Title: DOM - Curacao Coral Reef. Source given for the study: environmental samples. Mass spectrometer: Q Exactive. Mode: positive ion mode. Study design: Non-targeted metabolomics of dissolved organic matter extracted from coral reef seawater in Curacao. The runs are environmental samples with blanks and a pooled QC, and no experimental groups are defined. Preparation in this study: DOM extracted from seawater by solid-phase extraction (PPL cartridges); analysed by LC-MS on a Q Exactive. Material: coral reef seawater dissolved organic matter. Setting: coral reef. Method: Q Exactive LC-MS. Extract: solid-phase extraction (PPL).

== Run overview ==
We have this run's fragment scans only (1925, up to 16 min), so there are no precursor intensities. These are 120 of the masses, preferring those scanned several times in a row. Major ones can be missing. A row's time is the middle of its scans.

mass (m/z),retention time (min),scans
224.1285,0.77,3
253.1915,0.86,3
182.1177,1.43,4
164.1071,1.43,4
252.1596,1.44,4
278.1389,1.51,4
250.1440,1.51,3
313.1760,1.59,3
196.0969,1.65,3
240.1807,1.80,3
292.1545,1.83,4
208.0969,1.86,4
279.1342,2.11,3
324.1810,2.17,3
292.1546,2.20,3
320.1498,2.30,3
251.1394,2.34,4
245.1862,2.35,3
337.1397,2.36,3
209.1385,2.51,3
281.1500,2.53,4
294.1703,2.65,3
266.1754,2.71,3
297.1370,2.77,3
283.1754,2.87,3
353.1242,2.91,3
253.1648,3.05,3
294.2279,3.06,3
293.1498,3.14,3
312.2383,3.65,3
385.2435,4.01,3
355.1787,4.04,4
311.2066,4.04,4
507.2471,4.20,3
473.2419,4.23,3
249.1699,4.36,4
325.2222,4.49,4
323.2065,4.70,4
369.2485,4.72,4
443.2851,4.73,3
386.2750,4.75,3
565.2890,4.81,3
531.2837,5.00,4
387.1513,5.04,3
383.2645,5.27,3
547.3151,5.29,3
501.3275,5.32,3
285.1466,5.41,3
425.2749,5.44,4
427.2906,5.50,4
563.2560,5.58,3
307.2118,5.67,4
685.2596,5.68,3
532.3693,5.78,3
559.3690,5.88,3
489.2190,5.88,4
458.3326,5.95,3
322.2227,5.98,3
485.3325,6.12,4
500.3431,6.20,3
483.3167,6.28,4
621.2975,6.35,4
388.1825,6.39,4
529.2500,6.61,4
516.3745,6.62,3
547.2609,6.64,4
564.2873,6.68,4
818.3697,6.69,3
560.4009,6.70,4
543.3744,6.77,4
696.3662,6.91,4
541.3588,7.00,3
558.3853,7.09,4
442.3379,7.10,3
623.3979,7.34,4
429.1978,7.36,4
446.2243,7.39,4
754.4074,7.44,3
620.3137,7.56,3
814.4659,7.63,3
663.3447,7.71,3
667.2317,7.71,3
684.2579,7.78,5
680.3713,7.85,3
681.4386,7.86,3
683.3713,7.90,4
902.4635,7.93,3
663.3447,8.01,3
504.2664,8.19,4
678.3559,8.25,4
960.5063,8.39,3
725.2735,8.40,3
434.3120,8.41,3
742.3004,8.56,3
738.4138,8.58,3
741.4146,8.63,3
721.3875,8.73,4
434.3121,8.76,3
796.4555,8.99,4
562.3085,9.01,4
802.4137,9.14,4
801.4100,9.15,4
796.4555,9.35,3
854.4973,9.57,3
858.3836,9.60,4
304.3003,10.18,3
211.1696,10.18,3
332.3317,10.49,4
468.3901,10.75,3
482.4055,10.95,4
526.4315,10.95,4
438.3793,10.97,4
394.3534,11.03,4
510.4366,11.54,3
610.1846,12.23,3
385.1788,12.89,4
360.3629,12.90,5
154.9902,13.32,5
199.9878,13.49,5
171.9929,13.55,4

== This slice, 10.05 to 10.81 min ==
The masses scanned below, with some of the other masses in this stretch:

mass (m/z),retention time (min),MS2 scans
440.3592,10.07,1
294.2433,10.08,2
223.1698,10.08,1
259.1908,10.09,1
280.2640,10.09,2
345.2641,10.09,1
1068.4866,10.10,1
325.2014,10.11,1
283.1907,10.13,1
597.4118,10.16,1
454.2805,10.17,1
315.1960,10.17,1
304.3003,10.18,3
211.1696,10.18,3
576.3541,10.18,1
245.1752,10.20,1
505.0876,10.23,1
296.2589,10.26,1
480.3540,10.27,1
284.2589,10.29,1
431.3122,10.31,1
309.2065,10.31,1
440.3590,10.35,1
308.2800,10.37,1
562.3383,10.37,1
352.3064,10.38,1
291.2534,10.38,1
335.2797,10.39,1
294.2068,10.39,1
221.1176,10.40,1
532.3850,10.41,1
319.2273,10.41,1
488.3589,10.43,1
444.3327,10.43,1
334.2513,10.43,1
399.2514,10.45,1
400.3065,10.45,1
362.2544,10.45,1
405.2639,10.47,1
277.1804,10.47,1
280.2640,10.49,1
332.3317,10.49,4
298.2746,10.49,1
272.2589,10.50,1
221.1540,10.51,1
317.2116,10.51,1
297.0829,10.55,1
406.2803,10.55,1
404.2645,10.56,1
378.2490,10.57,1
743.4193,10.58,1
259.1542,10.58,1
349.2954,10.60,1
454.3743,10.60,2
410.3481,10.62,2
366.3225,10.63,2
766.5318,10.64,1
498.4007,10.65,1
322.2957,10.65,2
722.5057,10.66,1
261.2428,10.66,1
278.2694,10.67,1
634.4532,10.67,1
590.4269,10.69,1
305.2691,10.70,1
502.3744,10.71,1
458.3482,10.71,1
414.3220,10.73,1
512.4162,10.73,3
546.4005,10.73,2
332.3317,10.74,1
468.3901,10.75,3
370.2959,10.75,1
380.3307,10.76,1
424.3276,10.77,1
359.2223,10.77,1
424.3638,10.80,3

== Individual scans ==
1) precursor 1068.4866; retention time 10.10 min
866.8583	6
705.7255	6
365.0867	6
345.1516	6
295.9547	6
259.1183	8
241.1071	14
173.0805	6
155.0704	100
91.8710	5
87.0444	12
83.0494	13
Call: C48H78NO25+; most likely C48H74O25 as [M+NH4]+. No structure assigned. Likely class: Carboxylic acids and derivatives.
Candidates for C48H74O25 [M+NH4]+, with the chance of each:
  CC(O)CC(=O)OC(C)CC(=O)OC(C)CC(=O)OC(C)CC(=O)OC(C)CC(=O)OC(C)CC(=O)OC(C)CC(=O)OC(C)CC(=O)OC(C)CC(=O)OC(C)CC(=O)OC(C)CC(=O)OC(C)CC(=O)O (in silico), p=0.21
  none of these, p=0.79
Peaks:
  83.0494 C5H7O+
  87.0444 C4H7O2+
  155.0704 C8H11O3+
  173.0805 C8H13O4+
  241.1071 C12H17O5+
  259.1183 C12H19O6+
  365.0867 C17H17O9+

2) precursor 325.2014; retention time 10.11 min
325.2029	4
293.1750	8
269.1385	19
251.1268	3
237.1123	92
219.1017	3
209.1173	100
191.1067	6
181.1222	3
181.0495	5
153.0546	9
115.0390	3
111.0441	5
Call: Tentative composition C18H29O5+.
Peaks:
  111.0441 C6H7O2+
  153.0546 C8H9O3+ (C10H20O2 lost)
  181.0495 C9H9O4+ (C9H20O lost)
  191.1067 C12H15O2+ (C6H14O3 lost)
  209.1173 C12H17O3+ (C6H12O2 lost)
  237.1123 C13H17O4+ (C5H12O lost)
  269.1385 C14H21O5+ (C4H8 lost)
  293.1750 C17H25O4+ (CH4O lost)
  325.2029 C18H29O5+ (precursor)

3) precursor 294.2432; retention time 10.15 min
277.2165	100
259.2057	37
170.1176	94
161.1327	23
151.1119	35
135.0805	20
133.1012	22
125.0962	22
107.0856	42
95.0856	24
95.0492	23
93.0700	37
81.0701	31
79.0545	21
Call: The ion is C18H32NO2+.
Peaks:
  79.0545 C6H7+
  81.0701 C6H9+
  93.0700 C7H9+
  95.0492 C6H7O+ (C12H25NO lost)
  95.0856 C7H11+ (C11H21NO2 lost)
  107.0856 C8H11+ (C10H21NO2 lost)
  125.0962 C8H13O+ (C10H19NO lost)
  133.1012 C10H13+ (C8H19NO2 lost)
  135.0805 C9H11O+ (C9H21NO lost)
  151.1119 C10H15O+ (C8H17NO lost)
  161.1327 C12H17+ (C6H15NO2 lost)
  170.1176 C9H16NO2+ (C9H16 lost)
  259.2057 C18H27O+ (H2O + NH3 lost)
  277.2165 C18H29O2+ (NH3 lost)

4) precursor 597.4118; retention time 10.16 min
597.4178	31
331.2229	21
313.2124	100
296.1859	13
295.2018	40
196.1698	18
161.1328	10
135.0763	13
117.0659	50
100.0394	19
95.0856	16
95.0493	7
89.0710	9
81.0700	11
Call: C32H57N2O8+; most likely C32H56N2O8 as [M+H]+. No structure assigned.
Peaks:
  81.0700 C6H9+
  89.0710 C3H9N2O+
  95.0493 C6H7O+
  95.0856 C7H11+
  100.0394 C4H6NO2+
  117.0659 C4H9N2O2+
  135.0763 C4H11N2O3+
  161.1328 C12H17+
  196.1698 C12H22NO+
  295.2018 C16H27N2O3+
  296.1859 C16H26NO4+
  313.2124 C16H29N2O4+
  331.2229 C16H31N2O5+
  597.4178 C32H57N2O8+ (precursor)

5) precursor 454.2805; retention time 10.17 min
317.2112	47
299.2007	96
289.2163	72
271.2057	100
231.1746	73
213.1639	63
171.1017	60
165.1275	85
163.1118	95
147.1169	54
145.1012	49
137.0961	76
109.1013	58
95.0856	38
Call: C24H40NO7+; most likely C24H36O7 as [M+NH4]+. No structure assigned.
Peaks:
  95.0856 C7H11+
  109.1013 C8H13+
  137.0961 C9H13O+
  145.1012 C11H13+
  147.1169 C11H15+
  163.1118 C11H15O+
  165.1275 C11H17O+
  171.1017 C9H15O3+
  213.1639 C16H21+
  231.1746 C16H23O+
  271.2057 C19H27O+ (C5H13NO6 lost)
  289.2163 C19H29O2+ (C5H11NO5 lost)
  317.2112 C20H29O3+ (C4H11NO4 lost)

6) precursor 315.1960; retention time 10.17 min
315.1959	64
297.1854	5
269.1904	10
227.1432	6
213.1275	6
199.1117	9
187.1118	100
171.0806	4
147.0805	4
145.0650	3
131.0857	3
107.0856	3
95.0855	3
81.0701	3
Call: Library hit: 1,4a-dimethyl-9-oxo-7-propan-2-yl-3,4,10,10a-tetrahydro-2H-phenanthrene-1-carboxylic acid; C20H26O3; [M+H]+; CC(C)c1ccc2c(c1)C(=O)CC1C(C)(C(=O)O)CCCC21C. Stereochemistry is not determined. Compound class: Lipids and lipid-like molecules / Prenol lipids.
Peaks:
  131.0857 C10H11+ (C10H16O3 lost)
  145.0650 C10H9O+ (C10H18O2 lost)
  147.0805 C10H11O+ (C10H16O2 lost)
  171.0806 C12H11O+ (C8H16O2 lost)
  187.1118 C13H15O+ (C7H12O2 lost)
  199.1117 C14H15O+ (C6H12O2 lost)
  213.1275 C15H17O+ (C5H10O2 lost)
  227.1432 C16H19O+ (C4H8O2 lost)
  269.1904 C19H25O+ (CH2O2 lost)
  315.1959 C20H27O3+ (precursor)

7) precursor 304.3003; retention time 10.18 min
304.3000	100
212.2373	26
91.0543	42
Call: The ion is C21H38N+.
Peaks:
  91.0543 C7H7+
  212.2373 C14H30N+ (C7H8 lost)
  304.3000 C21H38N+ (precursor)

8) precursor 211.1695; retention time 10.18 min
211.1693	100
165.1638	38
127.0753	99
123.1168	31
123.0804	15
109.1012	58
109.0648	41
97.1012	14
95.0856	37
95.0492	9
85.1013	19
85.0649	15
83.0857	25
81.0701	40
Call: C13H23O2+; most likely C13H22O2 as [M+H]+. No structure assigned.
Candidates for C13H22O2 [M+H]+, with the chance of each:
  2-heptyl-3,4-dimethyl-2H-furan-5-one, CCCCCCCC1OC(=O)C(C)=C1C, p=0.17
  5-methyl-3-(5-methylheptyl)furan-2(5H)-one, CCC(C)CCCCC1=CC(C)OC1=O, p=0.04
  3-nonylideneoxolan-2-one, CCCCCCCCC=C1CCOC1=O, p=0.03
  none of these, p=0.76
Peaks:
  81.0701 C6H9+ (C7H14O2 lost)
  83.0857 C6H11+ (C7H12O2 lost)
  85.0649 C5H9O+ (C8H14O lost)
  85.1013 C6H13+ (C7H10O2 lost)
  95.0492 C6H7O+ (C7H16O lost)
  95.0856 C7H11+ (C6H12O2 lost)
  97.1012 C7H13+ (C6H10O2 lost)
  109.0648 C7H9O+ (C6H14O lost)
  109.1012 C8H13+ (C5H10O2 lost)
  123.0804 C8H11O+ (C5H12O lost)
  123.1168 C9H15+ (C4H8O2 lost)
  127.0753 C7H11O2+ (C6H12 lost)
  165.1638 C12H21+ (CH2O2 lost)
  211.1693 C13H23O2+ (precursor)

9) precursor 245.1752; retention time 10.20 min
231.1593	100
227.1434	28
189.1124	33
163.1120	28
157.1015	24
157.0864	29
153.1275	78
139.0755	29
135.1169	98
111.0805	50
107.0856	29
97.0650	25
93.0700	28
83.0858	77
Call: C13H25O4+; most likely C13H24O4 as [M+H]+. No structure assigned.
Candidates for C13H24O4 [M+H]+, with the chance of each:
  Dimethyl undecanedioate, COC(=O)CCCCCCCCCC(=O)OC, p=0.14
  12-methoxy-12-oxododecanoic acid, COC(=O)CCCCCCCCCCC(=O)O, p=0.04
  none of these, p=0.82
Peaks:
  83.0858 C6H11+ (C7H14O4 lost)
  93.0700 C7H9+
  97.0650 C6H9O+ (C7H16O3 lost)
  107.0856 C8H11+
  111.0805 C7H11O+ (C6H14O3 lost)
  135.1169 C10H15+
  153.1275 C10H17O+ (C3H8O3 lost)
  157.0864 C8H13O3+ (C5H12O lost)
  157.1015 C12H13+
  163.1120 C11H15O+
  189.1124 C9H17O4+ (C4H8 lost)
  231.1593 C12H23O4+ (CH2 lost)

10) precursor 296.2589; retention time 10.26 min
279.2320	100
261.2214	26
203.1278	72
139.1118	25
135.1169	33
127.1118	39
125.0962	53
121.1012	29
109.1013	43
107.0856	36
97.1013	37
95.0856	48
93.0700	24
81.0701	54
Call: The ion is C18H34NO2+.
Peaks:
  81.0701 C6H9+
  93.0700 C7H9+
  95.0856 C7H11+
  97.1013 C7H13+ (C11H21NO2 lost)
  107.0856 C8H11+ (C10H23NO2 lost)
  109.1013 C8H13+ (C10H21NO2 lost)
  121.1012 C9H13+ (C9H21NO2 lost)
  125.0962 C8H13O+ (C10H21NO lost)
  127.1118 C8H15O+ (C10H19NO lost)
  135.1169 C10H15+ (C8H19NO2 lost)
  139.1118 C9H15O+ (C9H19NO lost)
  261.2214 C18H29O+ (H2O + NH3 lost)
  279.2320 C18H31O2+ (NH3 lost)

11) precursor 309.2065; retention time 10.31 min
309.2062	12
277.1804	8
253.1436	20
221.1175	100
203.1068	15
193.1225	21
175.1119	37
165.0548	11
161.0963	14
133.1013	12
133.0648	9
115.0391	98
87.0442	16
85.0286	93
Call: C18H29O4+; most likely C18H28O4 as [M+H]+. No structure assigned.
Peaks:
  85.0286 C4H5O2+
  87.0442 C4H7O2+
  115.0391 C5H7O3+ (C13H22O lost)
  133.0648 C9H9O+ (C9H20O3 lost)
  133.1013 C10H13+ (C8H16O4 lost)
  161.0963 C11H13O+ (C7H16O3 lost)
  165.0548 C9H9O3+ (C9H20O lost)
  175.1119 C12H15O+ (C6H14O3 lost)
  193.1225 C12H17O2+ (C6H12O2 lost)
  221.1175 C13H17O3+ (C5H12O lost)
  253.1436 C14H21O4+ (C4H8 lost)
  277.1804 C17H25O3+ (CH4O lost)
  309.2062 C18H29O4+ (precursor)

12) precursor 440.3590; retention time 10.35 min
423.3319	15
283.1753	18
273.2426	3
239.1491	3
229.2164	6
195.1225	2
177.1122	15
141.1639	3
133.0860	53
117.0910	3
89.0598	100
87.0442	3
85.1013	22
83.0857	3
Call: C22H50NO7+; most likely C22H46O7 as [M+NH4]+. No structure assigned. Likely class: Organooxygen compounds.
Candidates for C22H46O7 [M+NH4]+, with the chance of each:
  CCCCCCCCCCOCCOCCOCCOCCOCCOCCO, p=0.45
  CC(C)CCCCCCCOCCOCCOCCOCCOCCOCCO, p=0.06
  none of these, p=0.49
Peaks:
  85.1013 C6H13+
  89.0598 C4H9O2+
  133.0860 C6H13O3+
  177.1122 C8H17O4+
  229.2164 C14H29O2+
  283.1753 C12H27O7+ (C10H23N lost)
  423.3319 C22H47O7+ (NH3 lost)

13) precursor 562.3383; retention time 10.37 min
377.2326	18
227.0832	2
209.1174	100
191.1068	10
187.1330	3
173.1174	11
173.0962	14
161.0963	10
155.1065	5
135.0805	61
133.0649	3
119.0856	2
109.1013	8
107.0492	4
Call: C31H48NO8+; most likely C31H44O8 as [M+NH4]+. No structure assigned. Likely class: Benzene and substituted derivatives.
Peaks:
  107.0492 C7H7O+
  109.1013 C8H13+
  135.0805 C9H11O+
  155.1065 C9H15O2+
  161.0963 C11H13O+
  173.0962 C12H13O+
  173.1174 C9H17O3+
  191.1068 C12H15O2+
  209.1174 C12H17O3+
  377.2326 C22H33O5+ (C9H15NO3 lost)

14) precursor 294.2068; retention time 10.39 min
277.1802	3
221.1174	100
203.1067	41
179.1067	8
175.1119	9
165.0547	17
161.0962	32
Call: The ion is C17H28NO3+.
Peaks:
  161.0962 C11H13O+ (C6H15NO2 lost)
  165.0547 C9H9O3+ (C8H19N lost)
  175.1119 C12H15O+ (C5H13NO2 lost)
  179.1067 C11H15O2+ (C6H13NO lost)
  221.1174 C13H17O3+ (C4H11N lost)

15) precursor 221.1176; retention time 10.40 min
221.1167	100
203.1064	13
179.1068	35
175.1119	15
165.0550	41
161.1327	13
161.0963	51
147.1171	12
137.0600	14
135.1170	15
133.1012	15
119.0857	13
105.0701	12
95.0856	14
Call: The ion is C13H17O3+. Another ion of the same compound would help confirm this.
Peaks:
  95.0856 C7H11+ (C6H6O3 lost)
  105.0701 C8H9+ (C5H8O3 lost)
  119.0857 C9H11+ (C4H6O3 lost)
  133.1012 C10H13+ (C3H4O3 lost)
  135.1170 C10H15+ (C3H2O3 lost)
  137.0600 C8H9O2+ (C5H8O lost)
  147.1171 C11H15+ (C2H2O3 lost)
  161.0963 C11H13O+ (C2H4O2 lost)
  165.0550 C9H9O3+ (C4H8 lost)
  175.1119 C12H15O+ (CH2O2 lost)
  179.1068 C11H15O2+ (C2H2O lost)
  203.1064 C13H15O2+ (H2O lost)
  221.1167 C13H17O3+ (precursor)

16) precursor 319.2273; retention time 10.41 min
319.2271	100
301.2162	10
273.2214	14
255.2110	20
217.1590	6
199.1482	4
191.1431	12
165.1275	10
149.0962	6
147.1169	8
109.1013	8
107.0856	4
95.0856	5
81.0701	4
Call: The ion is C20H31O3+. Likely class: Prenol lipids.
Peaks:
  81.0701 C6H9+
  95.0856 C7H11+
  107.0856 C8H11+
  109.1013 C8H13+
  147.1169 C11H15+ (C9H16O3 lost)
  149.0962 C10H13O+ (C10H18O2 lost)
  165.1275 C11H17O+ (C9H14O2 lost)
  191.1431 C13H19O+ (C7H12O2 lost)
  199.1482 C15H19+ (C5H12O3 lost)
  217.1590 C15H21O+ (C5H10O2 lost)
  255.2110 C19H27+ (CH2O2 + H2O lost)
  273.2214 C19H29O+ (CH2O2 lost)
  301.2162 C20H29O2+ (H2O lost)
  319.2271 C20H31O3+ (precursor)

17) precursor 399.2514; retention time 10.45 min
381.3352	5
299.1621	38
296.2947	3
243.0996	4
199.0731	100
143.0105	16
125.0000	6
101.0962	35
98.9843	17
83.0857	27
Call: Level 2: Tri(butoxyethyl)phosphate | C18H39O7P | [M+H]+ | CCCCOCCOP(=O)(OCCOCCCC)OCCOCCCC. (Organic acids and derivatives > Organic phosphoric acids and derivatives).
Peaks:
  83.0857 C6H11+
  98.9843 H4O4P+
  101.0962 C6H13O+ from *CCOCCCC
  125.0000 C2H6O4P+
  143.0105 C2H8O5P+
  199.0731 C6H16O5P+
  243.0996 C8H20O6P+ (C10H20O lost)
  299.1621 C12H28O6P+ from *OP(=O)(OCCOCCCC)OCCOCCCC

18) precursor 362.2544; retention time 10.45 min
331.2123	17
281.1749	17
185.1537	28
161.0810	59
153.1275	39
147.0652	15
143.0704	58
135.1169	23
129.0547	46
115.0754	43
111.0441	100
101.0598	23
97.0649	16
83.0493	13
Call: C18H36NO6+; most likely C18H32O6 as [M+NH4]+. No structure assigned. Likely class: Fatty Acyls.
Peaks:
  83.0493 C5H7O+
  97.0649 C6H9O+
  101.0598 C5H9O2+
  111.0441 C6H7O2+
  115.0754 C6H11O2+
  129.0547 C6H9O3+
  135.1169 C10H15+
  143.0704 C7H11O3+
  147.0652 C6H11O4+
  153.1275 C10H17O+
  161.0810 C7H13O4+
  185.1537 C11H21O2+ (C7H15NO4 lost)
  281.1749 C16H25O4+
  331.2123 C17H31O6+ (CH5N lost)

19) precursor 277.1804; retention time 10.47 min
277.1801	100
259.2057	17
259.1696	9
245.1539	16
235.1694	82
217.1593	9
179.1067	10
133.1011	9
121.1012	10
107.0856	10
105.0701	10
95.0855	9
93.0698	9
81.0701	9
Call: The ion is C17H25O3+.
Peaks:
  81.0701 C6H9+ (C11H16O3 lost)
  93.0698 C7H9+ (C10H16O3 lost)
  95.0855 C7H11+ (C10H14O3 lost)
  105.0701 C8H9+ (C9H16O3 lost)
  107.0856 C8H11+ (C9H14O3 lost)
  121.1012 C9H13+ (C8H12O3 lost)
  133.1011 C10H13+ (C7H12O3 lost)
  179.1067 C11H15O2+ (C6H10O lost)
  217.1593 C15H21O+ (C2H4O2 lost)
  235.1694 C15H23O2+ (C2H2O lost)
  245.1539 C16H21O2+ (CH4O lost)
  259.1696 C17H23O2+ (H2O lost)
  277.1801 C17H25O3+ (precursor)

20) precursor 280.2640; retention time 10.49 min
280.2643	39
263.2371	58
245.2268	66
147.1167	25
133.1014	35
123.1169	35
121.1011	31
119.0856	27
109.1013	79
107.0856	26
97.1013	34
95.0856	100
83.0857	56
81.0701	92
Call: The ion is C18H34NO+.
Peaks:
  81.0701 C6H9+ (C12H25NO lost)
  83.0857 C6H11+ (C12H23NO lost)
  95.0856 C7H11+ (C11H23NO lost)
  97.1013 C7H13+ (C11H21NO lost)
  107.0856 C8H11+ (C10H23NO lost)
  109.1013 C8H13+ (C10H21NO lost)
  119.0856 C9H11+
  121.1011 C9H13+ (C9H21NO lost)
  123.1169 C9H15+ (C9H19NO lost)
  133.1014 C10H13+
  147.1167 C11H15+
  245.2268 C18H29+ (H2O + NH3 lost)
  263.2371 C18H31O+ (NH3 lost)
  280.2643 C18H34NO+ (precursor)

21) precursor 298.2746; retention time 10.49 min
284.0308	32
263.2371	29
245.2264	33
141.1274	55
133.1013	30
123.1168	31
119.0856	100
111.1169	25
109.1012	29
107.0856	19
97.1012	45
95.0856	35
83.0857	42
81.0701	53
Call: The ion is C18H36NO2+.
Peaks:
  81.0701 C6H9+
  83.0857 C6H11+
  95.0856 C7H11+
  97.1012 C7H13+
  107.0856 C8H11+
  109.1012 C8H13+ (C10H23NO2 lost)
  111.1169 C8H15+ (C10H21NO2 lost)
  119.0856 C9H11+
  123.1168 C9H15+ (C9H21NO2 lost)
  133.1013 C10H13+
  141.1274 C9H17O+ (C9H19NO lost)
  245.2264 C18H29+ (2 H2O + NH3 lost)
  263.2371 C18H31O+ (H2O + NH3 lost)

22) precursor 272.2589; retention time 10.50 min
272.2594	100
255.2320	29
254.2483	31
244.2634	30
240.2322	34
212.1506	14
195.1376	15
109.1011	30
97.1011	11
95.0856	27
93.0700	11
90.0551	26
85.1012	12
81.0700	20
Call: A weak lead: NAE 14:0, C16H33NO2, [M+H]+.
Peaks:
  81.0700 C6H9+
  85.1012 C6H13+ (C10H21NO2 lost)
  90.0551 C3H8NO2+ (C13H26 lost)
  93.0700 C7H9+
  95.0856 C7H11+
  97.1011 C7H13+ (C9H21NO2 lost)
  109.1011 C8H13+
  240.2322 C15H30NO+ (CH4O lost)
  244.2634 C15H34NO+ (CO lost)
  254.2483 C16H32NO+ (H2O lost)
  255.2320 C16H31O2+ (NH3 lost)
  272.2594 C16H34NO2+ (precursor)

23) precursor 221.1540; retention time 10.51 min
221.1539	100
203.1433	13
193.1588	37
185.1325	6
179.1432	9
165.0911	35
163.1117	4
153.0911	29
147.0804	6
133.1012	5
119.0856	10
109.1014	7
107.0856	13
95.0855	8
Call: C14H21O2+; most likely C14H20O2 as [M+H]+. No structure assigned.
Peaks:
  95.0855 C7H11+ (C7H10O2 lost)
  107.0856 C8H11+ (C6H10O2 lost)
  109.1014 C8H13+ (C6H8O2 lost)
  119.0856 C9H11+ (C5H10O2 lost)
  133.1012 C10H13+ (C4H8O2 lost)
  147.0804 C10H11O+ (C4H10O lost)
  153.0911 C9H13O2+ (C5H8 lost)
  163.1117 C11H15O+ (C3H6O lost)
  165.0911 C10H13O2+ (C4H8 lost)
  179.1432 C12H19O+ (C2H2O lost)
  185.1325 C14H17+ (2 H2O lost)
  193.1588 C13H21O+ (CO lost)
  203.1433 C14H19O+ (H2O lost)
  221.1539 C14H21O2+ (precursor)

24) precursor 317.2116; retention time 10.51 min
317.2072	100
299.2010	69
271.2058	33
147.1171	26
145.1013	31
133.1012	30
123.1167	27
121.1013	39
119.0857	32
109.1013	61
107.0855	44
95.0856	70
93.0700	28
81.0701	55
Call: The ion is C20H29O3+.
Peaks:
  81.0701 C6H9+
  93.0700 C7H9+
  95.0856 C7H11+
  107.0855 C8H11+
  109.1013 C8H13+
  119.0857 C9H11+ (C11H18O3 lost)
  121.1013 C9H13+ (C11H16O3 lost)
  123.1167 C9H15+ (C11H14O3 lost)
  133.1012 C10H13+ (C10H16O3 lost)
  145.1013 C11H13+ (C9H16O3 lost)
  147.1171 C11H15+ (C9H14O3 lost)
  271.2058 C19H27O+ (CH2O2 lost)
  299.2010 C20H27O2+ (H2O lost)

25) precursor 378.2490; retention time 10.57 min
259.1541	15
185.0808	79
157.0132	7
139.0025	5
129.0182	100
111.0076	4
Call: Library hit: Tributyl citrate; C18H32O7; [M+NH4]+; CCCCOC(=O)CC(O)(CC(=O)OCCCC)C(=O)OCCCC. Belongs to Organic acids and derivatives > Carboxylic acids and derivatives.
Peaks:
  111.0076 C5H3O3+
  129.0182 C5H5O4+
  157.0132 C6H5O5+
  185.0808 C9H13O4+
  259.1541 C13H23O5+ (C5H13NO2 lost)

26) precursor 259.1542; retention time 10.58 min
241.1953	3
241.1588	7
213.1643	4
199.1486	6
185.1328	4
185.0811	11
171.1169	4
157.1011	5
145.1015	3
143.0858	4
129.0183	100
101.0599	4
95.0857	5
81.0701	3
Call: C13H23O5+; most likely C13H22O5 as [M+H]+. No structure assigned.
Candidates for C13H22O5 [M+H]+, with the chance of each:
  dibutyl 2-acetylpropanedioate, CCCCOC(=O)C(C(C)=O)C(=O)OCCCC, p=0.13
  dibutyl 3-oxopentanedioate, CCCCOC(=O)CC(=O)CC(=O)OCCCC, p=0.04
  none of these, p=0.83
Peaks:
  95.0857 C7H11+ (C6H12O5 lost)
  129.0183 C5H5O4+ (C8H18O lost)
  143.0858 C11H11+
  157.1011 C12H13+
  185.0811 C9H13O4+ (C4H10O lost)

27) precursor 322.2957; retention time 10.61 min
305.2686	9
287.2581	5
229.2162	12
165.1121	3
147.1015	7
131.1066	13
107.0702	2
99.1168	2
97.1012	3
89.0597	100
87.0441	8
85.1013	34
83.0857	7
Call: C17H40NO4+; most likely C17H36O4 as [M+NH4]+. No structure assigned. Likely class: Organooxygen compounds.
Candidates for C17H36O4 [M+NH4]+, with the chance of each:
  CCCCCCCCCCOCCOCCOCC(C)O (in silico), p=0.16
  none of these, p=0.84
Peaks:
  83.0857 C6H11+
  85.1013 C6H13+
  87.0441 C4H7O2+
  131.1066 C7H15O2+
  147.1015 C7H15O3+
  229.2162 C14H29O2+
  287.2581 C17H35O3+ (H2O + NH3 lost)
  305.2686 C17H37O4+ (NH3 lost)

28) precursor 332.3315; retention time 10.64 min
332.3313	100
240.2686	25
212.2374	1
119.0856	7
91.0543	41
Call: The ion is C23H42N+. Likely class: Benzene and substituted derivatives.
Peaks:
  91.0543 C7H7+
  119.0856 C9H11+
  240.2686 C16H34N+ (C7H8 lost)
  332.3313 C23H42N+ (precursor)

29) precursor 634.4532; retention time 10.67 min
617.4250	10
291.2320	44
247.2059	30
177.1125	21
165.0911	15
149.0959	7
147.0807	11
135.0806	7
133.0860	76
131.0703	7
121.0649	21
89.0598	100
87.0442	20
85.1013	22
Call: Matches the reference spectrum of Nonoxynol-9. Formula C33H60O10, ion [M+NH4]+, structure CCCCCCCCCc1ccc(OCCOCCOCCOCCOCCOCCOCCOCCOCCO)cc1. Belongs to Benzenoids / Phenol ethers.
Peaks:
  85.1013 C6H13+ from *CCCCCC
  87.0442 C4H7O2+
  89.0598 C4H9O2+ from *CCOCCO
  121.0649 C8H9O+
  131.0703 C6H11O3+
  133.0860 C6H13O3+ from *CCOCCOCCO
  135.0806 C9H11O+
  147.0807 C10H11O+
  149.0959 C10H13O+
  165.0911 C10H13O2+
  177.1125 C8H17O4+ from *CCOCCOCCOCCO
  247.2059 C17H27O+ from *CCOc1ccc(CCCCCCCCC)cc1
  291.2320 C19H31O2+ from *CCOCCOc1ccc(CCCCCCCCC)cc1
  617.4250 C33H61O10+ (NH3 lost)

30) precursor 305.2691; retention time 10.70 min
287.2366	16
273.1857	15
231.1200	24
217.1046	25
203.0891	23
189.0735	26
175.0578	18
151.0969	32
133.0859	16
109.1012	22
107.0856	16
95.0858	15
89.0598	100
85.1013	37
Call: Appears at about the same time as scan 27, and the two masses fit one molecule, C17H36O4, as [M+NH4]+ there and [M+H]+ here. The ion is then C17H37O4+.
Peaks:
  85.1013 C6H13+
  95.0858 C7H11+
  107.0856 C8H11+
  109.1012 C8H13+
  151.0969 C6H15O4+ (C11H22 lost)

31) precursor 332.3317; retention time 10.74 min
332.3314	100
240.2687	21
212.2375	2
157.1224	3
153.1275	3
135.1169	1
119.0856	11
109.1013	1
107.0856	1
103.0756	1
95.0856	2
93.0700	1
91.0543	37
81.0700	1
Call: Benzyl-dimethyl-tetradecylammonium, CCCCCCCCCCCCCC[N+](C)(C)Cc1ccccc1 or a close isomer (C23H42N, [M]+). Likely class: Benzene and substituted derivatives.
Candidates for C23H42N [M]+, with the chance of each:
  Benzyl-dimethyl-tetradecylammonium, CCCCCCCCCCCCCC[N+](C)(C)Cc1ccccc1, p=0.47
  none of these, p=0.53
Peaks:
  91.0543 C7H7+
  95.0856 C7H11+
  119.0856 C9H11+
  212.2375 C14H30N+ (C9H12 lost)
  240.2687 C16H34N+ (C7H8 lost)
  332.3314 C23H42N+ (precursor)

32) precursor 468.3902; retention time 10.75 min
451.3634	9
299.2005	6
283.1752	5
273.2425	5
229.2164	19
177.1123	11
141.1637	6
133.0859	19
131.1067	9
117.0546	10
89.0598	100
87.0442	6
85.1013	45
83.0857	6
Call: C24H54NO7+; most likely C24H50O7 as [M+NH4]+. No structure assigned. Likely class: Organooxygen compounds.
Peaks:
  83.0857 C6H11+
  85.1013 C6H13+
  87.0442 C4H7O2+
  117.0546 C5H9O3+
  131.1067 C7H15O2+
  141.1637 C10H21+
  229.2164 C14H29O2+
  283.1752 C12H27O7+ (C12H27N lost)
  451.3634 C24H51O7+ (NH3 lost)

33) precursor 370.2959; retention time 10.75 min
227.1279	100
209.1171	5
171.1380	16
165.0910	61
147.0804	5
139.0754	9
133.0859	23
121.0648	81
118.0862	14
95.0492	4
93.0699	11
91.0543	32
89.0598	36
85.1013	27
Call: The ion is C21H40NO4+. Likely class: Phenol ethers.
Peaks:
  85.1013 C6H13+
  91.0543 C7H7+
  93.0699 C7H9+
  95.0492 C6H7O+
  121.0648 C8H9O+
  139.0754 C8H11O2+
  147.0804 C10H11O+
  165.0910 C10H13O2+
  171.1380 C10H19O2+ (C11H21NO2 lost)
  227.1279 C12H19O4+ (C9H21N lost)

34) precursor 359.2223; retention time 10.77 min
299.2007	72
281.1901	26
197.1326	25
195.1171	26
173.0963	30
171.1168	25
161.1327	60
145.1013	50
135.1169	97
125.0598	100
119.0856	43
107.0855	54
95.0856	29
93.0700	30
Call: The ion is C22H31O4+.
Peaks:
  93.0700 C7H9+
  95.0856 C7H11+
  107.0855 C8H11+
  119.0856 C9H11+
  125.0598 C7H9O2+
  135.1169 C10H15+
  145.1013 C11H13+
  161.1327 C12H17+ (C10H14O4 lost)
  171.1168 C13H15+ (C9H16O4 lost)
  173.0963 C12H13O+ (C10H18O3 lost)
  195.1171 C15H15+ (C7H16O4 lost)
  197.1326 C15H17+ (C7H14O4 lost)
  281.1901 C20H25O+ (C2H6O3 lost)
  299.2007 C20H27O2+ (C2H4O2 lost)

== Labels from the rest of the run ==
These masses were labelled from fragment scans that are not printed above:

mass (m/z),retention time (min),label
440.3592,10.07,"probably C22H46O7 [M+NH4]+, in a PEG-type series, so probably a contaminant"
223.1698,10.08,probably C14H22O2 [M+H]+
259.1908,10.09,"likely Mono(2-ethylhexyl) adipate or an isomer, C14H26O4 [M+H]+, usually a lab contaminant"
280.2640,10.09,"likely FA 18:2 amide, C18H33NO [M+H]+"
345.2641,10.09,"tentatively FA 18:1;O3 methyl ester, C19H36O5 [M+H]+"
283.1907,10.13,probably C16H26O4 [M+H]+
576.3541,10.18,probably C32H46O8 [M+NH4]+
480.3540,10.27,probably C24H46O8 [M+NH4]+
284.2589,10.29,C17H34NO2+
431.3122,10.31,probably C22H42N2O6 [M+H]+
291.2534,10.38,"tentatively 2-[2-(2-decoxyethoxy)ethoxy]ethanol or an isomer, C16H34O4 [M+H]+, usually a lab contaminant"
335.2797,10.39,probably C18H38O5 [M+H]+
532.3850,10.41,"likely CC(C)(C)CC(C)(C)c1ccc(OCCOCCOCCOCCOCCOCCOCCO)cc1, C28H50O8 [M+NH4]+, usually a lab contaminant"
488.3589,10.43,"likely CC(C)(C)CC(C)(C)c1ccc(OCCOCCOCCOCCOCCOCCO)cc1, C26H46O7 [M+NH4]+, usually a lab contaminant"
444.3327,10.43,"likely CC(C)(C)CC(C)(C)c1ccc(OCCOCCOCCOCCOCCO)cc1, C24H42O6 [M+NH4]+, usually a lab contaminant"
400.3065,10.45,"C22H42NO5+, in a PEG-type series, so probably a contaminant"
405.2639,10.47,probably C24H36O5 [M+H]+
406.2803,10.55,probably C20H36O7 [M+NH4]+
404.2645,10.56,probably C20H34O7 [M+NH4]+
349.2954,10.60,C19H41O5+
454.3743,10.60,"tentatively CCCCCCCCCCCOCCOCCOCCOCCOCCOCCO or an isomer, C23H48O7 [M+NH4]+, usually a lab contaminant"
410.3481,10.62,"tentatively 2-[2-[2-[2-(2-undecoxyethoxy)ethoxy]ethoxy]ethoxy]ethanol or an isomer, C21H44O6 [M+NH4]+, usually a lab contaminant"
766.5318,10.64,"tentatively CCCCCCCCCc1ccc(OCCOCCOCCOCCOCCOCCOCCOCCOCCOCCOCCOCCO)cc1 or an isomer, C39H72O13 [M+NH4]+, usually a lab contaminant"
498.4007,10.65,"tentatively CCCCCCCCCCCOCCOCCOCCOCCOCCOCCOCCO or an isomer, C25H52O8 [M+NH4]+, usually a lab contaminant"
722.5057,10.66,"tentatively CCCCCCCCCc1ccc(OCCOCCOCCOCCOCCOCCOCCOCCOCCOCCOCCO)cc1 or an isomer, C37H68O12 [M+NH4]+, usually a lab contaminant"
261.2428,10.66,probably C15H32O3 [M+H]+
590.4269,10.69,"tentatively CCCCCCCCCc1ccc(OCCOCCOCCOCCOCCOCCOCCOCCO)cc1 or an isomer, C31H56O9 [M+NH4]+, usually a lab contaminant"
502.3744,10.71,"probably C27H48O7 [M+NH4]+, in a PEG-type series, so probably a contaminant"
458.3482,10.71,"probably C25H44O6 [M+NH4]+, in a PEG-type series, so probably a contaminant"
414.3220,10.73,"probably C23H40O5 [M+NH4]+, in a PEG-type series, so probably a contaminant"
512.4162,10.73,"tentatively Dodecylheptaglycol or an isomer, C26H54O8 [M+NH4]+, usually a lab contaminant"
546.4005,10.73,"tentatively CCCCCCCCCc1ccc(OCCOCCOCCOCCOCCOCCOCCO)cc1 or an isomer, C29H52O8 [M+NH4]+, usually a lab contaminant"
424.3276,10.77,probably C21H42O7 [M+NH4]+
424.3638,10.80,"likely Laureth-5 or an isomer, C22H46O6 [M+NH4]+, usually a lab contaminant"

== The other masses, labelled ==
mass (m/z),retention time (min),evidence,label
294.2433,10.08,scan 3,C18H32NO2+
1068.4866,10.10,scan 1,probably C48H74O25 [M+NH4]+
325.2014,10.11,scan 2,tentatively C18H29O5+
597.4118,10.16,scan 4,probably C32H56N2O8 [M+H]+
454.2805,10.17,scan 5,probably C24H36O7 [M+NH4]+
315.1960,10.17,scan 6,"putatively 1,4a-dimethyl-9-oxo-7-propan-2-yl-3,4,10,10a-tetrahydro-2H-phenanthrene-1-carboxylic acid, C20H26O3 [M+H]+"
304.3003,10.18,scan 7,C21H38N+
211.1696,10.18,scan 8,probably C13H22O2 [M+H]+
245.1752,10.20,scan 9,probably C13H24O4 [M+H]+
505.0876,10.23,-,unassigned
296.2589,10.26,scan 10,C18H34NO2+
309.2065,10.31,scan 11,probably C18H28O4 [M+H]+
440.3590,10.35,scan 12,"probably C22H46O7 [M+NH4]+, in a PEG-type series, so probably a contaminant"
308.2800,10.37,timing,"probably [M+NH4]+ of the molecule that gives 291.2534 (tentatively 2-[2-(2-decoxyethoxy)ethoxy]ethanol or an isomer), usually a lab contaminant"
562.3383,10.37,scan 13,probably C31H44O8 [M+NH4]+
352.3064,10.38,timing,probably [M+NH4]+ of the molecule that gives 335.2797 (C18H38O5)
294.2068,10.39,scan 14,C17H28NO3+
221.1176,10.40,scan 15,probably C13H17O3+
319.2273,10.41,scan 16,C20H31O3+
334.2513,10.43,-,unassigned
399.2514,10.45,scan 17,"putatively Tri(butoxyethyl)phosphate, C18H39O7P [M+H]+, usually a lab contaminant"
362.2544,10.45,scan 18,probably C18H32O6 [M+NH4]+
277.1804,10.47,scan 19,C17H25O3+
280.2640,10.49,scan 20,C18H34NO+
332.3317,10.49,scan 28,C23H42N+
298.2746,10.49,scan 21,C18H36NO2+
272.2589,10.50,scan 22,"tentatively NAE 14:0, C16H33NO2 [M+H]+"
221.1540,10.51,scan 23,probably C14H20O2 [M+H]+
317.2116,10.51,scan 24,C20H29O3+
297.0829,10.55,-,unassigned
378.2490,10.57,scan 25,"putatively Tributyl citrate, C18H32O7 [M+NH4]+, usually a lab contaminant"
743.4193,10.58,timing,"probably [2M+Na]+ of the molecule that gives 378.2490 (putatively Tributyl citrate), usually a lab contaminant"
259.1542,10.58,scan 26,probably C13H22O5 [M+H]+
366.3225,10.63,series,"probably an ethoxylated polymer, in a series 44.026 Da apart in neutral mass"
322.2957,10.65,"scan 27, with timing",probably [M+NH4]+ of the molecule that gives 305.2691 (C17H36O4)
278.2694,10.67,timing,probably [M+NH4]+ of the molecule that gives 261.2428 (C15H32O3)
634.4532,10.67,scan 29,"putatively Nonoxynol-9, C33H60O10 [M+NH4]+, usually a lab contaminant"
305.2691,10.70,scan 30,probably C17H36O4 [M+H]+
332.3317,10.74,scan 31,"Benzyl-dimethyl-tetradecylammonium or an isomer, C23H42N [M]+, usually a lab contaminant"
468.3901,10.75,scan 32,"probably C24H50O7 [M+NH4]+, in a PEG-type series, so probably a contaminant"
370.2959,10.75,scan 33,"C21H40NO4+, in a PEG-type series, so probably a contaminant"
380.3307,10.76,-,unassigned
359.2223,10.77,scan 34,C22H31O4+

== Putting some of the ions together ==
- At 10.38 min, 2 masses probably come from one molecule, tentatively 2-[2-(2-decoxyethoxy)ethoxy]ethanol or an isomer (C16H34O4), usually a lab contaminant: 291.2534 [M+H]+ and 308.2800 [M+NH4]+.
- At 10.39 min, 2 masses probably come from one molecule, C18H38O5: 335.2797 [M+H]+ and 352.3064 [M+NH4]+.
- At 10.57 min, 2 masses probably come from one molecule, putatively Tributyl citrate (C18H32O7), usually a lab contaminant: 378.2490 [M+NH4]+ and 743.4193 [2M+Na]+.
- At 10.66 min, 2 masses probably come from one molecule, C15H32O3: 261.2428 [M+H]+ and 278.2694 [M+NH4]+.
- At 10.70 min, 2 masses probably come from one molecule, C17H36O4: 305.2691 [M+H]+ and 322.2957 [M+NH4]+.